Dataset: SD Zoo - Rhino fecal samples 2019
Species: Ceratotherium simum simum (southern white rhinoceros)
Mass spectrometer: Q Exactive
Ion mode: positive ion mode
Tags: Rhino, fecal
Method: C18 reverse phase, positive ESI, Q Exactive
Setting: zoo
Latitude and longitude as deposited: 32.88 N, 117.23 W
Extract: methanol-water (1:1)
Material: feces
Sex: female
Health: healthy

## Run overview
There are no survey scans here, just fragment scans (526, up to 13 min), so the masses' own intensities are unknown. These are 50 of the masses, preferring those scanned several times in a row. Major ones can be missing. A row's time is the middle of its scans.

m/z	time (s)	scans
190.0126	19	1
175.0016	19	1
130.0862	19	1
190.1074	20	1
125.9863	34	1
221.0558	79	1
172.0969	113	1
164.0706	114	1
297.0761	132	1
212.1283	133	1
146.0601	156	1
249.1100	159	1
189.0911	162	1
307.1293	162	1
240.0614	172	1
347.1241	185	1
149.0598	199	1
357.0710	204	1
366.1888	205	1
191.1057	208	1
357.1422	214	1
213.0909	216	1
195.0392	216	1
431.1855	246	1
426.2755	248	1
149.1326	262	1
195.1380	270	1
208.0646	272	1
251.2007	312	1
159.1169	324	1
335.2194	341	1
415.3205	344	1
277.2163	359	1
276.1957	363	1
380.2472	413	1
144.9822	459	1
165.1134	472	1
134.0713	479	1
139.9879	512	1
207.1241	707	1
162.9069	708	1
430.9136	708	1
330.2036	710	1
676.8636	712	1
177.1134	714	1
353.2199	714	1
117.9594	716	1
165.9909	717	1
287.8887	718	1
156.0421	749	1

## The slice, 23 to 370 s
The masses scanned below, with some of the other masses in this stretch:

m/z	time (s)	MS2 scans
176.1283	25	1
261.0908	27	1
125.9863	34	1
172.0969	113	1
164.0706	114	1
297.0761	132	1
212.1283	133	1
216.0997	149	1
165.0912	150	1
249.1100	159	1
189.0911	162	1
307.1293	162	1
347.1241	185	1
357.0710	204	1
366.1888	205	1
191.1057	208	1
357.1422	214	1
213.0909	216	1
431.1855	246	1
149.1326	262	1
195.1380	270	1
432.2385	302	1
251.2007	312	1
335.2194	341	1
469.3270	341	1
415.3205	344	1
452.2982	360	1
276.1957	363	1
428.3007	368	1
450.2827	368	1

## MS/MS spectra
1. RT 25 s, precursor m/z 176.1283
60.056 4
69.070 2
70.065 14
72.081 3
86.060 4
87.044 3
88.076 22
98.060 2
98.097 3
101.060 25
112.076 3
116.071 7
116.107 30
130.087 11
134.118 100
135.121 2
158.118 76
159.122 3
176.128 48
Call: Likely formula C8H17NO3 ([M+H]+, ion C8H18NO3+). Confidence 0.98.
Peak assignments: m/z 70.065 C4H8N+; m/z 88.076 C4H10NO+ (C4H8O2 lost); m/z 101.060 C5H9O2+ (C3H9NO lost); m/z 116.071 C5H10NO2+ (C3H8O lost); m/z 116.107 C6H14NO+ (C2H4O2 lost); m/z 130.087 C6H12NO2+ (C2H6O lost); m/z 134.118 C6H16NO2+ (C2H2O lost); m/z 158.118 C8H16NO2+ (H2O lost); m/z 176.128 C8H18NO3+ precursor
Structure candidates for C8H17NO3 [M+H]+, most likely first: N,N-bis(3-hydroxypropyl)acetamide, CC(=O)N(CCCO)CCCO 32%; something else 68%

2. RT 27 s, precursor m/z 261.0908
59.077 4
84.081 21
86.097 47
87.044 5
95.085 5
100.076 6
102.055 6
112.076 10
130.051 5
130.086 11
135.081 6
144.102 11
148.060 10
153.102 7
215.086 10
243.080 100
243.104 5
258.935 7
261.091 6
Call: Likely formula C10H16N2O4S ([M+H]+, ion C10H17N2O4S+). Confidence 0.95. Class: Biotin and derivatives.
Peak assignments: m/z 84.081 C5H10N+; m/z 86.097 C5H12N+; m/z 87.044 C4H7O2+; m/z 95.085 C7H11+; m/z 100.076 C5H10NO+; m/z 102.055 C4H8NO2+; m/z 112.076 C6H10NO+; m/z 130.051 C5H8NO3+; m/z 130.086 C6H12NO2+; m/z 135.081 C9H11O+; m/z 144.102 C7H14NO2+; m/z 148.060 C5H10NO4+; m/z 153.102 C8H13N2O+; m/z 243.080 C10H15N2O3S+ (H2O lost); m/z 261.091 C10H17N2O4S+ precursor
Structure candidates for C10H16N2O4S [M+H]+, most likely first: Biotin sulfoxide, O=C(O)CCCCC1C2NC(=O)NC2C[S+]1[O-] 50%; O=C(O)CCCCC1SC(O)C2NC(=O)NC12 4%; O=C(O)CCCCC1SCC2(O)NC(=O)NC12 3%; O=C(O)CSCC(=O)NC1CCCCNC1=O 3%; something else 40%

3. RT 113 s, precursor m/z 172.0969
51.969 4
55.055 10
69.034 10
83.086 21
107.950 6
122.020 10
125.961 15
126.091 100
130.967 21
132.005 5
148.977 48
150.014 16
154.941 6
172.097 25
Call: Likely formula C8H13NO3 ([M+H]+, ion C8H14NO3+). Confidence 0.96.
Peak assignments: m/z 55.055 C4H7+; m/z 69.034 C4H5O+; m/z 83.086 C6H11+ (C2H3NO3 lost); m/z 126.091 C7H12NO+ (CH2O2 lost); m/z 172.097 C8H14NO3+ precursor

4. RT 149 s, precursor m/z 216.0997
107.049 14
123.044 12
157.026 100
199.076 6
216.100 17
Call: The ion is C11H15NNaO2+. Another ion of the same compound would help confirm this. Confidence 0.97.
Peak assignments: m/z 107.049 C7H7O+; m/z 123.044 C7H7O2+ (C4H8NNa lost); m/z 157.026 C8H6NaO2+ (C3H9N lost); m/z 216.100 C11H15NNaO2+ precursor

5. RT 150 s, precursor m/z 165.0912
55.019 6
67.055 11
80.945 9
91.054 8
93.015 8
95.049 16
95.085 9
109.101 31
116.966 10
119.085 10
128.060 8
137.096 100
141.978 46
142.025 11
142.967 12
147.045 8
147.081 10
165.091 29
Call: The ion is C10H13O2+. Confidence 1.00.
Peak assignments: m/z 55.019 C3H3O+; m/z 67.055 C5H7+ (C5H6O2 lost); m/z 91.054 C7H7+ (C3H6O2 lost); m/z 95.049 C6H7O+ (C4H6O lost); m/z 95.085 C7H11+ (C3H2O2 lost); m/z 109.101 C8H13+ (C2O2 lost); m/z 119.085 C9H11+ (CH2O2 lost); m/z 137.096 C9H13O+ (CO lost); m/z 147.081 C10H11O+ (H2O lost); m/z 165.091 C10H13O2+ precursor

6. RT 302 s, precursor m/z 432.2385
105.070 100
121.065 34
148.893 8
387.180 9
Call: The ion is C24H34NO6+. Confidence 0.90.
Peak assignments: m/z 105.070 C8H9+; m/z 121.065 C8H9O+; m/z 387.180 C22H27O6+ (C2H7N lost)

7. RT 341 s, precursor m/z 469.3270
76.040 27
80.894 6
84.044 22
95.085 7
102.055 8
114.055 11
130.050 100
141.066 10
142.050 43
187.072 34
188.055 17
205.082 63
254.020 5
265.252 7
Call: Likely formula C25H44N2O6 ([M+H]+, ion C25H45N2O6+). Confidence 0.98. Class: Carboxylic acids and derivatives.
Peak assignments: m/z 76.040 C2H6NO2+; m/z 84.044 C4H6NO+; m/z 95.085 C7H11+; m/z 102.055 C4H8NO2+; m/z 114.055 C5H8NO2+; m/z 130.050 C5H8NO3+; m/z 141.066 C6H9N2O2+; m/z 142.050 C6H8NO3+; m/z 187.072 C7H11N2O4+; m/z 188.055 C7H10NO5+; m/z 205.082 C7H13N2O5+; m/z 265.252 C18H33O+

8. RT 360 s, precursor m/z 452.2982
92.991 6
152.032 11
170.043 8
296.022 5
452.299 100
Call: The ion is C23H43NNaO6+. Confidence 0.93. Class: Carboxylic acids and derivatives.
Peak assignments: m/z 152.032 C5H7NNaO3+; m/z 170.043 C5H9NNaO4+; m/z 452.299 C23H43NNaO6+ precursor
Structure candidates for C23H43NO6 [M+Na]+, most likely first: 2-(12-hydroxyoctadecanoylamino)pentanedioic acid, CCCCCCC(O)CCCCCCCCCCC(=O)NC(CCC(=O)O)C(=O)O 24%; 2-(18-hydroxyoctadecanoylamino)pentanedioic acid, O=C(O)CCC(NC(=O)CCCCCCCCCCCCCCCCCO)C(=O)O 7%; something else 69%

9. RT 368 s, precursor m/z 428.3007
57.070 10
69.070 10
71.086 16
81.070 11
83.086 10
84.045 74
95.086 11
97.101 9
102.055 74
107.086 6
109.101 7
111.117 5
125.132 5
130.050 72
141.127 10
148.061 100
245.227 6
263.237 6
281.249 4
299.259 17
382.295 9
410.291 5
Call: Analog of 3-hydroxytetradecanoyl glutamic acid (CCCCCCCCCCCC(O)CC(=O)NC(CCC(=O)O)C(=O)O); mass difference +54.0470, +C4H6. (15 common, 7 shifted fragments) Formula C23H41NO6, [M+H]+. The scaffold is a hypothesis.
Peak assignments: m/z 57.070 C4H9+; m/z 69.070 C5H9+; m/z 71.086 C5H11+; m/z 81.070 C6H9+; m/z 83.086 C6H11+; m/z 84.045 C4H6NO+; m/z 95.086 C7H11+; m/z 97.101 C7H13+; m/z 102.055 C4H8NO2+; m/z 107.086 C8H11+; m/z 109.101 C8H13+; m/z 111.117 C8H15+; m/z 125.132 C9H17+; m/z 130.050 C5H8NO3+; m/z 148.061 C5H10NO4+; m/z 245.227 C18H29+; m/z 263.237 C18H31O+; m/z 382.295 C22H40NO4+ (CH2O2 lost); m/z 410.291 C23H40NO5+ (H2O lost)

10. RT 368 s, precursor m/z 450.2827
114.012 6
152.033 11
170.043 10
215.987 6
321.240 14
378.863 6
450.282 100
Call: Elutes with scan 9, and together they fit one molecule, C23H41NO6, as [M+H]+ there and [M+Na]+ here. So this ion is probably C23H41NNaO6+.
Peak assignments: m/z 152.033 C5H7NNaO3+; m/z 170.043 C5H9NNaO4+; m/z 321.240 C18H34NaO3+; m/z 450.282 C23H41NNaO6+ precursor

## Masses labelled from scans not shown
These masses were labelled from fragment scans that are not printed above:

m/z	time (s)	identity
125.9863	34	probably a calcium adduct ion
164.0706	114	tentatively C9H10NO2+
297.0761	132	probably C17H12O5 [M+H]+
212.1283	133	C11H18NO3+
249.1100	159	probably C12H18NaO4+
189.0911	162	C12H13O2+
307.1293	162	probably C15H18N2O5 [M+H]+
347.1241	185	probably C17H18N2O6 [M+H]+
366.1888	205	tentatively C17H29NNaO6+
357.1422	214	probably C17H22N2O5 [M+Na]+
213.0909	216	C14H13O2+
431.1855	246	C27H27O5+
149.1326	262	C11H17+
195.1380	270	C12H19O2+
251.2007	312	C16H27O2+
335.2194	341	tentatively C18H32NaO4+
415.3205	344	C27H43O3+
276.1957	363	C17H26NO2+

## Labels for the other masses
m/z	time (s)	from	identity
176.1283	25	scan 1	probably C8H17NO3 [M+H]+
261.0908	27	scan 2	probably C10H16N2O4S [M+H]+
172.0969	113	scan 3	probably C8H13NO3 [M+H]+
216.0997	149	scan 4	probably C11H15NNaO2+
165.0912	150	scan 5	C10H13O2+
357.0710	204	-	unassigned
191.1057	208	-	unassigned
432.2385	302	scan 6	C24H34NO6+
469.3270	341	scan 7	probably C25H44N2O6 [M+H]+
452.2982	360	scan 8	C23H43NNaO6+
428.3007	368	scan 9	probably C23H41NO6 [M+H]+
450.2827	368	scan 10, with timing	probably [M+Na]+ of the molecule that gives 428.3007 (C23H41NO6)

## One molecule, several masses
- At 368 s, 2 masses probably come from one molecule, C23H41NO6: 428.3007 [M+H]+ and 450.2827 [M+Na]+.